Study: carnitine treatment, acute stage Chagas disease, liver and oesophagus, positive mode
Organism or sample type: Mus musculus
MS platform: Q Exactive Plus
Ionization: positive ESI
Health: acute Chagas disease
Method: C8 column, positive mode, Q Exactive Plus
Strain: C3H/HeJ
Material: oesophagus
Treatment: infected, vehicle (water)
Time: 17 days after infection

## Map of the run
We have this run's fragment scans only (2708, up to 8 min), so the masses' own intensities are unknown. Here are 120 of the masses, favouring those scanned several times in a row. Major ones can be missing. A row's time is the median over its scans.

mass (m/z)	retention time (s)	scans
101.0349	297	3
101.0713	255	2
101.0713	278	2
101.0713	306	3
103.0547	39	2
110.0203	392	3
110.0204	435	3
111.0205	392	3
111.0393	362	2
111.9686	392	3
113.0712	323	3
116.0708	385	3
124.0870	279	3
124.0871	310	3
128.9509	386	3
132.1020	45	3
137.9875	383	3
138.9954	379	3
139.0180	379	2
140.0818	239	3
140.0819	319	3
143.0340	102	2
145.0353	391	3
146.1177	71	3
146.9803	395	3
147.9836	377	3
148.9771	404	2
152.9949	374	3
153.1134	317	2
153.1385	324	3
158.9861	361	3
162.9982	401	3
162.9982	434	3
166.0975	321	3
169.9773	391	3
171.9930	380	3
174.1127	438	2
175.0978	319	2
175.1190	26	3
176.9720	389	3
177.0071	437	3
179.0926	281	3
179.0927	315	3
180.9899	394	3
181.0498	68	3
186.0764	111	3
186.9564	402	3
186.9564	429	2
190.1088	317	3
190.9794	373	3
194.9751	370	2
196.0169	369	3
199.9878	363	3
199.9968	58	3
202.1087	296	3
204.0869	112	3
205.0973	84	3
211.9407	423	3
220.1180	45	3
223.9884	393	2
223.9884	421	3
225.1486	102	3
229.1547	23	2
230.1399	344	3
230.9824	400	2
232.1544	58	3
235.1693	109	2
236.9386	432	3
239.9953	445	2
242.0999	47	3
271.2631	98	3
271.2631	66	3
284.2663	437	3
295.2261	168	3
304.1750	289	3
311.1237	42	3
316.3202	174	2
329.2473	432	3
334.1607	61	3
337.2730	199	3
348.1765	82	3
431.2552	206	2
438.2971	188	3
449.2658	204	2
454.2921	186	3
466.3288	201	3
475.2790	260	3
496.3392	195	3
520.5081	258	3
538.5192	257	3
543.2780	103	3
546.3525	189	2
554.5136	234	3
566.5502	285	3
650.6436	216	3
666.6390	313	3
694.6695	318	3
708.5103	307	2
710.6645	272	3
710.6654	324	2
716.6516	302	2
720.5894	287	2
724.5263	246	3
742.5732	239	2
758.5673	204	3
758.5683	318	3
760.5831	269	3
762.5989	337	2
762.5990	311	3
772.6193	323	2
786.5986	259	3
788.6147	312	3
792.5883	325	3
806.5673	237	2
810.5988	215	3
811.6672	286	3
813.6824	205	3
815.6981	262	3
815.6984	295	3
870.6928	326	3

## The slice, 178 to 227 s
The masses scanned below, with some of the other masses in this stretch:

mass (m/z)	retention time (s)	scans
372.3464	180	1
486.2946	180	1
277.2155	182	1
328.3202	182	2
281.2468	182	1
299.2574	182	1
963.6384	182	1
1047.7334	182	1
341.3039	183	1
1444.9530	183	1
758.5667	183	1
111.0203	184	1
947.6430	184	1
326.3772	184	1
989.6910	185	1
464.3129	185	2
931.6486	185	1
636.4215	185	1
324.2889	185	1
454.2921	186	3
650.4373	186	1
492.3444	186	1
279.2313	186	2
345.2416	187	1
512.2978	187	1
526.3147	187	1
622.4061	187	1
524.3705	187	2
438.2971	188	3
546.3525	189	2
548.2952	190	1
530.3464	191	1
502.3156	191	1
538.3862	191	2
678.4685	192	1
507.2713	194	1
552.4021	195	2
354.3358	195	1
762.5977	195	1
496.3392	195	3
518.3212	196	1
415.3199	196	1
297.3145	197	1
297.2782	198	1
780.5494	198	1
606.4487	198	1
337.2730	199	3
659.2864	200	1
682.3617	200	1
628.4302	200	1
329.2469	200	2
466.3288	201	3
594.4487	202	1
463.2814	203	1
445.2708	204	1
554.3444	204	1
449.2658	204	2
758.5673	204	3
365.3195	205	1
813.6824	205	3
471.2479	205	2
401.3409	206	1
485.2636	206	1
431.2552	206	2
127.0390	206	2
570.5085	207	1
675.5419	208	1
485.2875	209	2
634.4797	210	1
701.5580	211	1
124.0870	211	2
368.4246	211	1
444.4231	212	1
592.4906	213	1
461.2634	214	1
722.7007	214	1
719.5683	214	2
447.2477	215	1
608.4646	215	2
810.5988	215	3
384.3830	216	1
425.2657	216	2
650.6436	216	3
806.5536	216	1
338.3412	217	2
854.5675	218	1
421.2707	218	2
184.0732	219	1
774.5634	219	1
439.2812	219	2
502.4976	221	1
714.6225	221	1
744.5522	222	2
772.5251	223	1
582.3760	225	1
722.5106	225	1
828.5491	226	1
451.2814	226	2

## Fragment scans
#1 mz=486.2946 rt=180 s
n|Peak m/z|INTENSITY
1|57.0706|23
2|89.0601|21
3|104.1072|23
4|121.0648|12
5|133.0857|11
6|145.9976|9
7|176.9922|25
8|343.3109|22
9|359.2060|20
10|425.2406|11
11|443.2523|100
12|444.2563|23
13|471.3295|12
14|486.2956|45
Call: A weak lead: LPE O-18:2, C23H46NO6P, [M+Na]+. (p = 0.59).
Peaks:
- m/z 57.0706 C4H9+
- m/z 104.1072 C5H14NO+
- m/z 121.0648 C8H9O+
- m/z 145.9976 C2H6NNaO3P+
- m/z 176.9922 C3H7NaO5P+
- m/z 443.2523 C21H41NaO6P+ loss of C2H5N
- m/z 486.2956 precursor

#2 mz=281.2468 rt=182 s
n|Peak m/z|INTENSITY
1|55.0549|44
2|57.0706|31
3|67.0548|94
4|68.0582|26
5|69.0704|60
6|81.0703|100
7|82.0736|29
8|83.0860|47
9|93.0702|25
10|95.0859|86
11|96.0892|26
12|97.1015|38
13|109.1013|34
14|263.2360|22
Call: The ion is C18H33O2+. (p = 1.00). Likely class: Fatty Acyls.
Peaks:
- m/z 55.0549 C4H7+
- m/z 57.0706 C4H9+
- m/z 67.0548 C5H7+
- m/z 69.0704 C5H9+
- m/z 81.0703 C6H9+
- m/z 83.0860 C6H11+ loss of C12H22O2
- m/z 93.0702 C7H9+ loss of C11H24O2
- m/z 95.0859 C7H11+ loss of C11H22O2
- m/z 97.1015 C7H13+ loss of C11H20O2
- m/z 109.1013 C8H13+ loss of C10H20O2

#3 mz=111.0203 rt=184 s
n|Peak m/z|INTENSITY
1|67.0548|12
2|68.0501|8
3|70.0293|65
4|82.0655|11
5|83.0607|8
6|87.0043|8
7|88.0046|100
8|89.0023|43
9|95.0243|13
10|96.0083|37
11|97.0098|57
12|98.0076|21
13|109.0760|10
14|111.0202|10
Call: Low-mass fragments fit 96.0083 C4H2NO2+, 95.0243 C4H3N2O+. No confident formula. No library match.

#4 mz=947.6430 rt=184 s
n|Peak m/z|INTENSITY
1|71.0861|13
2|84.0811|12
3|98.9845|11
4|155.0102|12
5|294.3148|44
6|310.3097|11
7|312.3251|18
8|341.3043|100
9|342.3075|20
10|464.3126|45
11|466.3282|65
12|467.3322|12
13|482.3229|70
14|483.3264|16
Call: Low-mass fragments fit 84.0811 C5H10N+, 71.0861 C5H11+. No confident formula. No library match.

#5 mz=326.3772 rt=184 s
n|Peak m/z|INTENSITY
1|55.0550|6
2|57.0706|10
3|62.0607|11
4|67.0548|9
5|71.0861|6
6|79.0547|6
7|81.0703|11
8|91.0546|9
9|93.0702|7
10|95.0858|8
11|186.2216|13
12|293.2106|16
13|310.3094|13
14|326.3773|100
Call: The ion is C22H48N+. This scan alone may not settle the call.

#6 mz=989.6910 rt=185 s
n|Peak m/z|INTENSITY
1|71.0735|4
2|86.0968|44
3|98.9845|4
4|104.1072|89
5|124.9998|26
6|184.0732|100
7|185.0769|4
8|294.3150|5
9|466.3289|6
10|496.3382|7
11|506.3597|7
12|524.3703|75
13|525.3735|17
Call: Low-mass fragments fit 104.1072 C5H14NO+, 86.0968 C5H12N+. Commonly read as 104.1072 (choline), though other structures fit. No confident formula. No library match.

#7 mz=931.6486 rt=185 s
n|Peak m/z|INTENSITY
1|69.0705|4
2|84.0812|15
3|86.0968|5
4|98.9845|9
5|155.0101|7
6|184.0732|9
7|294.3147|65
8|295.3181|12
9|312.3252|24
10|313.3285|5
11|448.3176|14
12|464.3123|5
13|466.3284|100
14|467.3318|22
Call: Tentative composition C46H97N2O12P2+. (p = 0.80).
Peaks:
- m/z 69.0705 C5H9+
- m/z 84.0812 C5H10N+
- m/z 86.0968 C5H12N+
- m/z 98.9845 H4O4P+
- m/z 155.0101 C3H8O5P+
- m/z 184.0732 C5H15NO4P+
- m/z 294.3147 C20H40N+
- m/z 312.3252 C20H42NO+
- m/z 448.3176 C23H47NO5P+
- m/z 464.3123 C23H47NO6P+
- m/z 466.3284 C23H49NO6P+

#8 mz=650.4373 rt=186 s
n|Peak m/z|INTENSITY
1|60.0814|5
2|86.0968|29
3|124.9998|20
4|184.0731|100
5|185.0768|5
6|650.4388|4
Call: Likely the lipid PC 25:1;O (C33H65NO9P, [M]+). (p = 0.70).
Peaks:
- m/z 60.0814 C3H10N+
- m/z 86.0968 C5H12N+
- m/z 124.9998 C2H6O4P+
- m/z 184.0731 C5H15NO4P+
- m/z 650.4388 precursor

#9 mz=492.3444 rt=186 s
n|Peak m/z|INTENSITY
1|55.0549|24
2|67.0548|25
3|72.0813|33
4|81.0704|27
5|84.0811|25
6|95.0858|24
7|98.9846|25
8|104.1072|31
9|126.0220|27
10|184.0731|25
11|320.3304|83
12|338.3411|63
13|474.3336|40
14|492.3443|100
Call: Likely the lipid LPE O-20:2 (C25H50NO6P, [M+H]+). (p = 0.89).
Peaks:
- m/z 55.0549 C4H7+
- m/z 67.0548 C5H7+
- m/z 72.0813 C4H10N+
- m/z 81.0704 C6H9+
- m/z 84.0811 C5H10N+
- m/z 95.0858 C7H11+
- m/z 98.9846 H4O4P+
- m/z 104.1072 C5H14NO+
- m/z 184.0731 C5H15NO4P+
- m/z 320.3304 C22H42N+ loss of C3H9O6P
- m/z 338.3411 C22H44NO+ loss of C3H7O5P
- m/z 474.3336 C25H49NO5P+ loss of H2O
- m/z 492.3443 precursor

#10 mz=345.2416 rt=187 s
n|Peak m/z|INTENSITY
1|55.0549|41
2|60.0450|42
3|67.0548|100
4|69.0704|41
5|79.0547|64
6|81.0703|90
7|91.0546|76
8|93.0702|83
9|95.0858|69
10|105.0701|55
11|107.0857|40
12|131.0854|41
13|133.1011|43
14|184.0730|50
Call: Low-mass fragments fit 133.1011 C10H13+, 131.0854 C10H11+, 107.0857 C8H11+, 105.0701 C8H9+, 95.0858 C7H11+, 93.0702 C7H9+, 91.0546 C7H7+, 81.0703 C6H9+, 79.0547 C6H7+, 69.0704 C5H9+, 67.0548 C5H7+, 60.0450 C2H6NO+, 55.0549 C4H7+. Commonly read as 91.0546 (benzyl or tropylium), though other structures fit. No confident formula. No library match.

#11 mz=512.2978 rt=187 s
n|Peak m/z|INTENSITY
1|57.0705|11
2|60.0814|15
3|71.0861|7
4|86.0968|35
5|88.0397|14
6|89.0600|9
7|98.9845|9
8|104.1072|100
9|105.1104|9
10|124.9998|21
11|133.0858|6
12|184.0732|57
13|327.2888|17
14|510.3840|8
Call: A weak lead: LPS 17:0, C23H46NO9P, [M+H]+. (p = 0.60).
Peaks:
- m/z 57.0705 C4H9+
- m/z 60.0814 C3H10N+
- m/z 71.0861 C5H11+
- m/z 86.0968 C5H12N+
- m/z 88.0397 C3H6NO2+
- m/z 89.0600 C4H9O2+
- m/z 98.9845 H4O4P+
- m/z 104.1072 C5H14NO+
- m/z 124.9998 C2H6O4P+
- m/z 133.0858 C6H13O3+
- m/z 184.0732 C5H15NO4P+
- m/z 327.2888 C20H39O3+ loss of C3H8NO6P

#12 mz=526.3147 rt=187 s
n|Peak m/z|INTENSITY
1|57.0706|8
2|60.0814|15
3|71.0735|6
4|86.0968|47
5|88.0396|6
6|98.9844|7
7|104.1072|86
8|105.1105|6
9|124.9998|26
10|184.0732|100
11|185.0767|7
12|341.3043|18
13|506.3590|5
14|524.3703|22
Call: A weak lead: PC 16:0;O, C24H48NO9P, [M+H]+. (p = 0.82).
Peaks:
- m/z 57.0706 C4H9+
- m/z 60.0814 C3H10N+
- m/z 86.0968 C5H12N+
- m/z 88.0396 C3H6NO2+
- m/z 98.9844 H4O4P+
- m/z 104.1072 C5H14NO+
- m/z 124.9998 C2H6O4P+
- m/z 184.0732 C5H15NO4P+
- m/z 341.3043 C21H41O3+ loss of C3H8NO6P

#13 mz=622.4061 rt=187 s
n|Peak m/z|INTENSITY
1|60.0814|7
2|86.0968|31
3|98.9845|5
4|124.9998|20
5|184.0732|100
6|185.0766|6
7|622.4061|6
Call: Likely the lipid PC 23:1;O (C31H60NO9P, [M+H]+). (p = 0.80).
Peaks:
- m/z 60.0814 C3H10N+
- m/z 86.0968 C5H12N+
- m/z 98.9845 H4O4P+
- m/z 124.9998 C2H6O4P+
- m/z 184.0732 C5H15NO4P+
- m/z 622.4061 precursor

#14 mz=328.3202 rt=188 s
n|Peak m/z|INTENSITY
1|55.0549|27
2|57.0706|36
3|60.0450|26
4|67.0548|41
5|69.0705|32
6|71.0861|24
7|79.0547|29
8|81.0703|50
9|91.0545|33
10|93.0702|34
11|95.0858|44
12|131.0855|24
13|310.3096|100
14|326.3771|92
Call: Tentative composition C20H42NO2+. (p = 0.80).
Peaks:
- m/z 55.0549 C4H7+
- m/z 57.0706 C4H9+
- m/z 60.0450 C2H6NO+
- m/z 67.0548 C5H7+
- m/z 69.0705 C5H9+
- m/z 71.0861 C5H11+
- m/z 79.0547 C6H7+
- m/z 81.0703 C6H9+
- m/z 91.0545 C7H7+
- m/z 93.0702 C7H9+
- m/z 95.0858 C7H11+
- m/z 310.3096 C20H40NO+ loss of H2O

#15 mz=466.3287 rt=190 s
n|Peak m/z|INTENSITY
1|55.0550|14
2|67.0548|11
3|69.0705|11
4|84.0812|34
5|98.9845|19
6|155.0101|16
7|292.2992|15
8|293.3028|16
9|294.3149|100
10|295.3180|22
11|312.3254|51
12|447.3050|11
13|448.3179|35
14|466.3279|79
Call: Ion C23H49NO6P+, likely [M+H]+ of C23H48NO6P; structure open. (p = 0.94). Likely class: Glycerophospholipids.
Peaks:
- m/z 55.0550 C4H7+
- m/z 67.0548 C5H7+
- m/z 69.0705 C5H9+
- m/z 84.0812 C5H10N+
- m/z 98.9845 H4O4P+
- m/z 155.0101 C3H8O5P+
- m/z 292.2992 C20H38N+
- m/z 294.3149 C20H40N+ loss of C3H9O6P
- m/z 312.3254 C20H42NO+ loss of C3H7O5P
- m/z 448.3179 C23H47NO5P+ loss of H2O
- m/z 466.3279 precursor

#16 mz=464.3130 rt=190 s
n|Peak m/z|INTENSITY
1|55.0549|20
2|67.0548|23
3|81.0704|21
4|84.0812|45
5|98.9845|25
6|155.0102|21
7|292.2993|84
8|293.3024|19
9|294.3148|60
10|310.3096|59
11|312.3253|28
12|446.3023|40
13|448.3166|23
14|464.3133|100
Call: Appears at about the same time as scan 1, and the two masses fit one molecule, C23H46NO6P, as [M+Na]+ there and [M+H]+ here. That would make the ion C23H47NO6P+.
Peaks:
- m/z 55.0549 C4H7+
- m/z 67.0548 C5H7+
- m/z 81.0704 C6H9+
- m/z 84.0812 C5H10N+
- m/z 98.9845 H4O4P+
- m/z 155.0102 C3H8O5P+
- m/z 292.2993 C20H38N+ loss of C3H9O6P
- m/z 294.3148 C20H40N+ loss of C3H7O6P
- m/z 310.3096 C20H40NO+ loss of C3H7O5P
- m/z 312.3253 C20H42NO+ loss of C3H5O5P
- m/z 446.3023 C23H45NO5P+ loss of H2O
- m/z 464.3133 precursor

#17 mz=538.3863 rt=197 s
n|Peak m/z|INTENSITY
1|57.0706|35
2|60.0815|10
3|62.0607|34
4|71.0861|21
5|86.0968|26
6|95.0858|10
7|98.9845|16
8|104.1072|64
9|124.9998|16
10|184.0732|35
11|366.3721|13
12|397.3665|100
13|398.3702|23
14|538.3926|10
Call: The ion is C27H57NO7P+. (p = 1.00). Likely class: Glycerophospholipids.
Peaks:
- m/z 57.0706 C4H9+
- m/z 60.0815 C3H10N+
- m/z 62.0607 C2H8NO+
- m/z 71.0861 C5H11+
- m/z 86.0968 C5H12N+
- m/z 95.0858 C7H11+
- m/z 98.9845 H4O4P+
- m/z 104.1072 C5H14NO+
- m/z 124.9998 C2H6O4P+
- m/z 184.0732 C5H15NO4P+
- m/z 366.3721 C24H48NO+ loss of C3H9O6P
- m/z 538.3926 precursor

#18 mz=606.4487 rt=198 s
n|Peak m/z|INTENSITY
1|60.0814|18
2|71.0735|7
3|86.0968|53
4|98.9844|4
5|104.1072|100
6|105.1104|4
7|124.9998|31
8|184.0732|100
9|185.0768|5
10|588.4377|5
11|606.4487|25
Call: lysophosphatidylcholine; LPC 24:1; C32H64NO7P; [M+H]+. Double-bond position and branching are not determined.
Peaks:
- m/z 60.0814 C3H10N+
- m/z 86.0968 C5H12N+
- m/z 98.9844 H4O4P+
- m/z 104.1072 C5H14NO+
- m/z 124.9998 C2H6O4P+
- m/z 184.0732 C5H15NO4P+
- m/z 588.4377 C32H63NO6P+ loss of H2O
- m/z 606.4487 precursor

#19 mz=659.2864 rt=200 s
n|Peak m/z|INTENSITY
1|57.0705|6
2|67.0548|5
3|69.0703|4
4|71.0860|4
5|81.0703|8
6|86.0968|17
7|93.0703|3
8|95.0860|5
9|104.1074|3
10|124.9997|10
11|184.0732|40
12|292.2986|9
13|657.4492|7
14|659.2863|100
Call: Low-mass fragments fit 104.1074 C5H14NO+, 95.0860 C7H11+, 93.0703 C7H9+, 86.0968 C5H12N+, 81.0703 C6H9+, 71.0860 C5H11+, 69.0703 C5H9+, 67.0548 C5H7+, 57.0705 C4H9+. No confident formula. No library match.

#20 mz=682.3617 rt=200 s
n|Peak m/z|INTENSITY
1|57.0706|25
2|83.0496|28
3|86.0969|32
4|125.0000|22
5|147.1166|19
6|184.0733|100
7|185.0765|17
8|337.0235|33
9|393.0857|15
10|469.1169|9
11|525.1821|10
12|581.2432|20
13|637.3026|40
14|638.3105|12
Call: Low-mass fragments fit 147.1166 C11H15+, 86.0969 C5H12N+, 83.0496 C5H7O+, 57.0706 C4H9+. No confident formula. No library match.

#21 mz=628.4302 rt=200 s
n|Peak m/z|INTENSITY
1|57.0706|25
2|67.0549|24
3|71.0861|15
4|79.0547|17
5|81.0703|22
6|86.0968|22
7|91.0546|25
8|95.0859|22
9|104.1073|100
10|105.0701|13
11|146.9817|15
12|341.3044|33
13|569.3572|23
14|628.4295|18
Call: Appears at about the same time as scan 18, and the two masses fit one molecule, C32H64NO7P, as [M+H]+ there and [M+Na]+ here. Likely the lipid LPC 24:1 (C32H64NO7P, [M+Na]+). (p = 0.89).
Peaks:
- m/z 57.0706 C4H9+
- m/z 67.0549 C5H7+
- m/z 71.0861 C5H11+
- m/z 79.0547 C6H7+
- m/z 81.0703 C6H9+
- m/z 86.0968 C5H12N+
- m/z 91.0546 C7H7+
- m/z 95.0859 C7H11+
- m/z 104.1073 C5H14NO+
- m/z 105.0701 C8H9+
- m/z 146.9817 C2H5NaO4P+
- m/z 341.3044 C21H41O3+
- m/z 569.3572 C29H55NaO7P+ loss of C3H9N
- m/z 628.4295 precursor

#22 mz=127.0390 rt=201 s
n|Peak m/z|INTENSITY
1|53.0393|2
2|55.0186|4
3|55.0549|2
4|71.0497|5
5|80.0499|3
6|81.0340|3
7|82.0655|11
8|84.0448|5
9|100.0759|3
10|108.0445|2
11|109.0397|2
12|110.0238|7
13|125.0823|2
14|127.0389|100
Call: Neutral losses: CH2O2 to 81.0340, C2H2O3 to 53.0393. Low-mass fragments fit 81.0340 C5H5O+, 71.0497 C4H7O+, 55.0549 C4H7+, 55.0186 C3H3O+, 53.0393 C4H5+. No confident formula. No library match.

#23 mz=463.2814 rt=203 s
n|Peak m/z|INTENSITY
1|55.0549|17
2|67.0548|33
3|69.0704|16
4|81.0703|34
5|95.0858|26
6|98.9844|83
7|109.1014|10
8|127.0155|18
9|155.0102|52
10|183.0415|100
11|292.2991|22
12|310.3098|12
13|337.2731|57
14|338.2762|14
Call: Tentatively CCCCCC=CCC=CCCCCCCCC(=O)OCC(O)COP(=O)(O)OCC or a related isomer (C23H43O7P, [M+H]+). (p = 0.60). Likely class: Glycerophospholipids.
Peaks:
- m/z 55.0549 C4H7+
- m/z 67.0548 C5H7+
- m/z 69.0704 C5H9+
- m/z 81.0703 C6H9+
- m/z 95.0858 C7H11+
- m/z 98.9844 H4O4P+
- m/z 109.1014 C8H13+
- m/z 127.0155 C2H8O4P+
- m/z 155.0102 C3H8O5P+
- m/z 183.0415 C5H12O5P+
- m/z 337.2731 C21H37O3+ loss of C2H7O4P

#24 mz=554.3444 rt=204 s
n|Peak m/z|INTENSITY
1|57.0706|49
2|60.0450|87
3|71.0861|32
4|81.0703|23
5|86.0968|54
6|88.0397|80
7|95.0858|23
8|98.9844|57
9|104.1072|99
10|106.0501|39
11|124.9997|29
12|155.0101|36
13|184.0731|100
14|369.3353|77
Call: A weak lead: LPS 20:0, C26H52NO9P, [M+H]+. (p = 0.68).
Peaks:
- m/z 57.0706 C4H9+
- m/z 60.0450 C2H6NO+
- m/z 71.0861 C5H11+
- m/z 81.0703 C6H9+
- m/z 86.0968 C5H12N+
- m/z 88.0397 C3H6NO2+
- m/z 95.0858 C7H11+
- m/z 98.9844 H4O4P+
- m/z 104.1072 C5H14NO+
- m/z 106.0501 C3H8NO3+
- m/z 124.9997 C2H6O4P+
- m/z 155.0101 C3H8O5P+
- m/z 184.0731 C5H15NO4P+
- m/z 369.3353 C23H45O3+ loss of C3H8NO6P

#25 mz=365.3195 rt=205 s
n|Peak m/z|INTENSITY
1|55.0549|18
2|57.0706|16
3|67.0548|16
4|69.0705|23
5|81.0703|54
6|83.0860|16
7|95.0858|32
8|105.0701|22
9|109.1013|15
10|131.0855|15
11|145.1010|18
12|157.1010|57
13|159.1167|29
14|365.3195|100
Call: Ion C27H41+, likely [M+H-2H2O]+ of C27H44O2; structure open. (p = 0.83). Likely class: Steroids and steroid derivatives.
Peaks:
- m/z 55.0549 C4H7+
- m/z 57.0706 C4H9+
- m/z 67.0548 C5H7+
- m/z 69.0705 C5H9+
- m/z 81.0703 C6H9+
- m/z 83.0860 C6H11+
- m/z 95.0858 C7H11+
- m/z 105.0701 C8H9+
- m/z 109.1013 C8H13+
- m/z 131.0855 C10H11+
- m/z 145.1010 C11H13+
- m/z 157.1010 C12H13+
- m/z 159.1167 C12H15+
- m/z 365.3195 precursor

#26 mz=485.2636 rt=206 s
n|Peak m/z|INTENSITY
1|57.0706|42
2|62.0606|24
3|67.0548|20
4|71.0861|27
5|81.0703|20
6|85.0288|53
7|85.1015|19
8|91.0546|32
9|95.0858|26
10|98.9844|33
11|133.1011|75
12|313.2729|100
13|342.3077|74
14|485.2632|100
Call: Comes out with scan 23, and the two masses fit one molecule, C23H43O7P, as [M+H]+ there and [M+Na]+ here. That would make the ion C23H43NaO7P+.
Structure candidates for C23H43O7P [M+Na]+, most likely first:
- CCCCCC=CCC=CCCCCCCCC(=O)OCC(O)COP(=O)(O)OCC, p=0.32
- something else, p=0.68
Peaks:
- m/z 57.0706 C4H9+
- m/z 67.0548 C5H7+
- m/z 71.0861 C5H11+
- m/z 81.0703 C6H9+
- m/z 85.0288 C4H5O2+
- m/z 85.1015 C6H13+
- m/z 91.0546 C7H7+
- m/z 95.0858 C7H11+
- m/z 133.1011 C10H13+
- m/z 313.2729 C19H37O3+ loss of C4H6NaO4P
- m/z 485.2632 precursor

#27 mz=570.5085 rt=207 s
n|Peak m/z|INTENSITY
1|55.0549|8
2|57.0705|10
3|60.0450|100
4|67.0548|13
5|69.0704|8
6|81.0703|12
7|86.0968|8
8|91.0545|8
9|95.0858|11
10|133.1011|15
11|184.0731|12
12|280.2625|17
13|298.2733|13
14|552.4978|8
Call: A weak lead: Cer 34:1;O4, C34H67NO5, [M+H]+. (p = 0.50).
Peaks:
- m/z 55.0549 C4H7+
- m/z 57.0705 C4H9+
- m/z 60.0450 C2H6NO+
- m/z 67.0548 C5H7+
- m/z 69.0704 C5H9+
- m/z 81.0703 C6H9+
- m/z 86.0968 C5H12N+
- m/z 91.0545 C7H7+
- m/z 95.0858 C7H11+
- m/z 133.1011 C10H13+
- m/z 298.2733 C18H36NO2+
- m/z 552.4978 C34H66NO4+ loss of H2O

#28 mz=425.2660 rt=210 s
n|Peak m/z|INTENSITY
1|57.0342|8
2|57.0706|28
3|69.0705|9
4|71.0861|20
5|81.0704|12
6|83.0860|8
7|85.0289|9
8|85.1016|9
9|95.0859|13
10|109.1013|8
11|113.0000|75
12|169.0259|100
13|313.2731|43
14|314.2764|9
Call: Tentatively CCCCCCCCCCCCCCCC(=O)OCC(O)COP(=O)(O)OC or a related isomer (C20H41O7P, [M+H]+). (p = 0.68). Likely class: Glycerophospholipids.
Peaks:
- m/z 57.0342 C3H5O+
- m/z 57.0706 C4H9+
- m/z 69.0705 C5H9+
- m/z 71.0861 C5H11+
- m/z 81.0704 C6H9+
- m/z 83.0860 C6H11+
- m/z 85.0289 C4H5O2+
- m/z 85.1016 C6H13+
- m/z 95.0859 C7H11+
- m/z 109.1013 C8H13+
- m/z 113.0000 CH6O4P+
- m/z 169.0259 C4H10O5P+
- m/z 313.2731 C19H37O3+ loss of CH5O4P

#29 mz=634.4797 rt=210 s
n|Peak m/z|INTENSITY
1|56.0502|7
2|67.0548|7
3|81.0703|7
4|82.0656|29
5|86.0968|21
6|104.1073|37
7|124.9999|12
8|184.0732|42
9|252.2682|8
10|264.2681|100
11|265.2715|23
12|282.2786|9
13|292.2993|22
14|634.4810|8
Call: Ion C34H69NO7P+, likely [M+H]+ of C34H68NO7P; structure open. (p = 0.76).
Peaks:
- m/z 56.0502 C3H6N+
- m/z 67.0548 C5H7+
- m/z 81.0703 C6H9+
- m/z 82.0656 C5H8N+
- m/z 86.0968 C5H12N+
- m/z 104.1073 C5H14NO+
- m/z 124.9999 C2H6O4P+
- m/z 184.0732 C5H15NO4P+
- m/z 252.2682 C17H34N+
- m/z 264.2681 C18H34N+
- m/z 282.2786 C18H36NO+
- m/z 292.2993 C20H38N+
- m/z 634.4810 precursor

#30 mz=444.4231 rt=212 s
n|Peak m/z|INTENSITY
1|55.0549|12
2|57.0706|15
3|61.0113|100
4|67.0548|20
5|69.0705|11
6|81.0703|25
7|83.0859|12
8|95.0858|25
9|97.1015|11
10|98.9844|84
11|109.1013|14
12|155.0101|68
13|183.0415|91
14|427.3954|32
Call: Tentative composition C27H58NOS+.

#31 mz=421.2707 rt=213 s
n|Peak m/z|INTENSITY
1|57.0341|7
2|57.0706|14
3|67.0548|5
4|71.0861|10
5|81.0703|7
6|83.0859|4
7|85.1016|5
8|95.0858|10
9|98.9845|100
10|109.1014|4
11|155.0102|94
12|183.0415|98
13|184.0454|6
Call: Tentative composition C21H42O6P+. (p = 0.58).
Peaks:
- m/z 57.0341 C3H5O+
- m/z 57.0706 C4H9+
- m/z 67.0548 C5H7+
- m/z 71.0861 C5H11+
- m/z 81.0703 C6H9+
- m/z 83.0859 C6H11+
- m/z 85.1016 C6H13+
- m/z 95.0858 C7H11+
- m/z 98.9845 H4O4P+
- m/z 109.1014 C8H13+
- m/z 155.0102 C3H8O5P+
- m/z 183.0415 C5H12O5P+

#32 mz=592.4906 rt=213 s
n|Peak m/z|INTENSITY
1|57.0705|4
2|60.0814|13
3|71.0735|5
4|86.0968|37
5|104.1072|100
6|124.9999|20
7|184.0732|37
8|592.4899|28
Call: Low-mass fragments fit 104.1072 C5H14NO+, 86.0968 C5H12N+, 60.0814 C3H10N+. Commonly read as 104.1072 (choline), though other structures fit. Ranked ion formulas (unconfirmed): C34H67NNaO5+ 0.10. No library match.

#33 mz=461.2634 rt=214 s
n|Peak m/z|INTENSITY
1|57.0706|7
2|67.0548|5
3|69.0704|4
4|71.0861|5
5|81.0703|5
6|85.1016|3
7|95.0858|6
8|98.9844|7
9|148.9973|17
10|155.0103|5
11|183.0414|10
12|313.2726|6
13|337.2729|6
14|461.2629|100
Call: Tentatively CCCCCCCCCCCCCCCC(=O)OCC(O)COP(=O)(O)OCC or a related isomer (C21H43O7P, [M+Na]+). (p = 0.56). Likely class: Glycerophospholipids.
Peaks:
- m/z 57.0706 C4H9+
- m/z 67.0548 C5H7+
- m/z 69.0704 C5H9+
- m/z 71.0861 C5H11+
- m/z 81.0703 C6H9+
- m/z 85.1016 C6H13+
- m/z 95.0858 C7H11+
- m/z 148.9973 C2H7NaO4P+
- m/z 337.2729 C19H38NaO3+ loss of C2H5O4P
- m/z 461.2629 precursor

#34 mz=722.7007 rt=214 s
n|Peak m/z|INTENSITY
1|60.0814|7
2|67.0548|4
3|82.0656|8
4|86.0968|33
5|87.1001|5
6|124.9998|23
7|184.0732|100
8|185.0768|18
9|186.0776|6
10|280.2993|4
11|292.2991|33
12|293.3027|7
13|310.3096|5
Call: Low-mass fragments fit 86.0968 C5H12N+, 82.0656 C5H8N+, 60.0814 C3H10N+. No confident formula. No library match.

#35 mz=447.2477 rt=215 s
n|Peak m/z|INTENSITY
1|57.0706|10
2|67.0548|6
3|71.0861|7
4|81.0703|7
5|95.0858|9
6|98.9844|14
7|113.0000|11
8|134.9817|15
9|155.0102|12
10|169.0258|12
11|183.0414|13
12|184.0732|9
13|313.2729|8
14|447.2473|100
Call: Comes out with scan 28, and the two masses fit one molecule, C20H41O7P, as [M+H]+ there and [M+Na]+ here. Without that clue: Low-mass fragments fit 95.0858 C7H11+, 81.0703 C6H9+, 71.0861 C5H11+, 67.0548 C5H7+, 57.0706 C4H9+. No confident formula. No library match.

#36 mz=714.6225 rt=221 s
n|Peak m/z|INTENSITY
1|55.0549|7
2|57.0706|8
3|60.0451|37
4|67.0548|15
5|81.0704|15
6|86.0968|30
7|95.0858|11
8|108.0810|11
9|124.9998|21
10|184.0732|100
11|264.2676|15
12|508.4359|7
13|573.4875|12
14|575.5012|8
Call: Low-mass fragments fit 108.0810 C7H10N+, 95.0858 C7H11+, 86.0968 C5H12N+, 81.0704 C6H9+, 67.0548 C5H7+, 60.0451 C2H6NO+, 57.0706 C4H9+, 55.0549 C4H7+. No confident formula. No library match.

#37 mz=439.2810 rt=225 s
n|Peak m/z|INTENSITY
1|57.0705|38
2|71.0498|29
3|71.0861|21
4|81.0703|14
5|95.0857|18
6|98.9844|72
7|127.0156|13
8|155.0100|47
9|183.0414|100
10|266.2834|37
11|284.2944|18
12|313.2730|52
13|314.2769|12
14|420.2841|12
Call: Low-mass fragments fit 95.0857 C7H11+, 81.0703 C6H9+, 71.0861 C5H11+, 71.0498 C4H7O+, 57.0705 C4H9+. No confident formula. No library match.

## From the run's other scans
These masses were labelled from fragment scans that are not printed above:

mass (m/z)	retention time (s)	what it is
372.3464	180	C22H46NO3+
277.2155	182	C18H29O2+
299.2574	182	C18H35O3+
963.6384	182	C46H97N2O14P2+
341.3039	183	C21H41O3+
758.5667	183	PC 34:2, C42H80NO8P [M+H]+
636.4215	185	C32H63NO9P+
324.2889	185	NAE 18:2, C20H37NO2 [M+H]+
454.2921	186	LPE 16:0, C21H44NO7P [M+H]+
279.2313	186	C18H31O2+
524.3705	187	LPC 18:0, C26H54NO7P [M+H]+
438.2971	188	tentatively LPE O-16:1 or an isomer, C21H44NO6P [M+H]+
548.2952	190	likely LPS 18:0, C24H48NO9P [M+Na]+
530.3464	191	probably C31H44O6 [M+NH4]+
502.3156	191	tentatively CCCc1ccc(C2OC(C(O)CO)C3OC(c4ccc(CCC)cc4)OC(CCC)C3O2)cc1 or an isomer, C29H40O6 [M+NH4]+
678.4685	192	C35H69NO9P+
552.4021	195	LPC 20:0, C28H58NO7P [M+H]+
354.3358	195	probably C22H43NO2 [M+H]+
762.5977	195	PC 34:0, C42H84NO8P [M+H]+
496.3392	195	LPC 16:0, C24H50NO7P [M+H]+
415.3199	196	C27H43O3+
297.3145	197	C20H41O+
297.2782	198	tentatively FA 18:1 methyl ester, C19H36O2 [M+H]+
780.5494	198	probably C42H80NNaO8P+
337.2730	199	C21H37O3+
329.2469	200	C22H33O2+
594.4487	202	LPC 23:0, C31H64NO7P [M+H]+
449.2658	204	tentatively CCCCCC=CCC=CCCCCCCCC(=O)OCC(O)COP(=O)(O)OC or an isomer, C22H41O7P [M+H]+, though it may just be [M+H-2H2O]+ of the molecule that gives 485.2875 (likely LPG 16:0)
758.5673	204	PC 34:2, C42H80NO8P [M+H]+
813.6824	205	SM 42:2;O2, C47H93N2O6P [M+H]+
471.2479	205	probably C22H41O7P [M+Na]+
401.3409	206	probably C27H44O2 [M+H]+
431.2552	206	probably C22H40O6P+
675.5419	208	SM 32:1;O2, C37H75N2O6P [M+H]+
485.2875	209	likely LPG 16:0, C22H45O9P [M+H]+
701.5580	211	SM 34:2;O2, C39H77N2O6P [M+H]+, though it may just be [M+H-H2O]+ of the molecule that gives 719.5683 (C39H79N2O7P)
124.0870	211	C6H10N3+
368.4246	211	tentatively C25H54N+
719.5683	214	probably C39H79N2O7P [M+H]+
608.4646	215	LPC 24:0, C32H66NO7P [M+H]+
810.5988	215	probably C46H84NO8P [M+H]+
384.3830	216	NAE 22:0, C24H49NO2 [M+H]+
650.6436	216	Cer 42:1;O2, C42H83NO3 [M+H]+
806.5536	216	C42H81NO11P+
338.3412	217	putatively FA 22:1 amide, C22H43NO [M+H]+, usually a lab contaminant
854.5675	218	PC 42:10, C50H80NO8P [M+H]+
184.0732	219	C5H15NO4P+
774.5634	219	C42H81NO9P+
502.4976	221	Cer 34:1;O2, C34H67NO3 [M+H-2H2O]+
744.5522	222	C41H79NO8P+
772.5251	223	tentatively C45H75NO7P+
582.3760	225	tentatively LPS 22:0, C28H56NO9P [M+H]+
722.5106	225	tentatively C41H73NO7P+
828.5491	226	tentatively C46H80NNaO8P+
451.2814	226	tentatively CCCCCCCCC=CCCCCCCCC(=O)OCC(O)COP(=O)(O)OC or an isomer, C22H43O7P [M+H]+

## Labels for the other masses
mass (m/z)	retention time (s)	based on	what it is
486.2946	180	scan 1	tentatively LPE O-18:2, C23H46NO6P [M+Na]+
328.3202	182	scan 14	tentatively C20H42NO2+
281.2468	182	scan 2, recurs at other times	C18H33O2+ (perhaps background, or a peak's tail)
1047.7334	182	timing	probably [2M+H]+ of the molecule that gives 524.3705 (LPC 18:0)
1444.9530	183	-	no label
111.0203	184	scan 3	no label
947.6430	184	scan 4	no label
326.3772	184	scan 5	probably C22H48N+
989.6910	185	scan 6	no label
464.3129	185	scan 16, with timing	probably [M+H]+ of the molecule that gives 486.2946 (tentatively LPE O-18:2)
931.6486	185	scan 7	tentatively C46H97N2O12P2+
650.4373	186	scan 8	likely PC 25:1;O, C33H65NO9P [M]+
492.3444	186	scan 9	likely LPE O-20:2, C25H50NO6P [M+H]+
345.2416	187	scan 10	no label
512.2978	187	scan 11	tentatively LPS 17:0, C23H46NO9P [M+H]+
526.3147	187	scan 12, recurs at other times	tentatively PC 16:0;O, C24H48NO9P [M+H]+ (perhaps background, or a peak's tail)
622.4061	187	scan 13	likely PC 23:1;O, C31H60NO9P [M+H]+
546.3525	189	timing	probably [M+Na]+ of the molecule that gives 524.3705 (LPC 18:0)
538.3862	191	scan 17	C27H57NO7P+
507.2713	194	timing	probably [M+Na]+ of the molecule that gives 502.3156 (C29H40O6)
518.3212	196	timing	probably [M+Na]+ of the molecule that gives 496.3392 (LPC 16:0)
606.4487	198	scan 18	LPC 24:1, C32H64NO7P [M+H]+
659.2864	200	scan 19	no label
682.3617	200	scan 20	no label
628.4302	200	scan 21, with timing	probably [M+Na]+ of the molecule that gives 606.4487 (LPC 24:1)
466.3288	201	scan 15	probably C23H48NO6P [M+H]+
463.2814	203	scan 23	tentatively CCCCCC=CCC=CCCCCCCCC(=O)OCC(O)COP(=O)(O)OCC or an isomer, C23H43O7P [M+H]+
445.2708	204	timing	probably [M+H-H2O]+ of the molecule that gives 463.2814 (tentatively CCCCCC=CCC=CCCCCCCCC(=O)OCC(O)COP(=O)(O)OCC or an isomer)
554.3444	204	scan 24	tentatively LPS 20:0, C26H52NO9P [M+H]+
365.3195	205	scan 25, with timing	probably [M+H-2H2O]+ of the molecule that gives 401.3409 (C27H44O2)
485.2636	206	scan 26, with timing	probably [M+Na]+ of the molecule that gives 463.2814 (tentatively CCCCCC=CCC=CCCCCCCCC(=O)OCC(O)COP(=O)(O)OCC or an isomer)
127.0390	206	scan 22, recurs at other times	no label (perhaps background, or a peak's tail)
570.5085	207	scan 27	tentatively Cer 34:1;O4, C34H67NO5 [M+H]+
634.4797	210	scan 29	probably C34H68NO7P [M+H]+
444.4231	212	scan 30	tentatively C27H58NOS+
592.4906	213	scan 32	no label
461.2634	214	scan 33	tentatively CCCCCCCCCCCCCCCC(=O)OCC(O)COP(=O)(O)OCC or an isomer, C21H43O7P [M+Na]+
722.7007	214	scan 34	no label
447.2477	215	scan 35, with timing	probably [M+Na]+ of the molecule that gives 425.2657 (tentatively CCCCCCCCCCCCCCCC(=O)OCC(O)COP(=O)(O)OC or an isomer)
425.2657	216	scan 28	tentatively CCCCCCCCCCCCCCCC(=O)OCC(O)COP(=O)(O)OC or an isomer, C20H41O7P [M+H]+
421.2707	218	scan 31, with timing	probably [M+H-H2O]+ of the molecule that gives 461.2634 (tentatively CCCCCCCCCCCCCCCC(=O)OCC(O)COP(=O)(O)OCC or an isomer)
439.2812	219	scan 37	no label
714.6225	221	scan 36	no label

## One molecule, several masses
- At 180 s, 2 masses probably come from one molecule, tentatively LPE O-18:2 (C23H46NO6P): 486.2946 [M+Na]+ and 464.3129 [M+H]+.
- At 187 s, 3 masses probably come from one molecule, LPC 18:0 (C26H54NO7P): 524.3705 [M+H]+, 546.3525 [M+Na]+ and 1047.7334 [2M+H]+.
- At 191 s, 2 masses probably come from one molecule, tentatively CCCc1ccc(C2OC(C(O)CO)C3OC(c4ccc(CCC)cc4)OC(CCC)C3O2)cc1 or an isomer (C29H40O6): 502.3156 [M+NH4]+ and 507.2713 [M+Na]+.
- At 195 s, 2 masses probably come from one molecule, LPC 16:0 (C24H50NO7P): 496.3392 [M+H]+ and 518.3212 [M+Na]+.
- At 198 s, 2 masses probably come from one molecule, LPC 24:1 (C32H64NO7P): 606.4487 [M+H]+ and 628.4302 [M+Na]+.
- At 203 s, 3 masses probably come from one molecule, tentatively CCCCCC=CCC=CCCCCCCCC(=O)OCC(O)COP(=O)(O)OCC or an isomer (C23H43O7P): 463.2814 [M+H]+, 485.2636 [M+Na]+ and 445.2708 [M+H-H2O]+.
- At 206 s, 2 masses probably come from one molecule, C27H44O2: 401.3409 [M+H]+ and 365.3195 [M+H-2H2O]+.
- At 214 s, 2 masses probably come from one molecule, tentatively CCCCCCCCCCCCCCCC(=O)OCC(O)COP(=O)(O)OCC or an isomer (C21H43O7P): 461.2634 [M+Na]+ and 421.2707 [M+H-H2O]+.
- At 216 s, 2 masses probably come from one molecule, tentatively CCCCCCCCCCCCCCCC(=O)OCC(O)COP(=O)(O)OC or an isomer (C20H41O7P): 425.2657 [M+H]+ and 447.2477 [M+Na]+.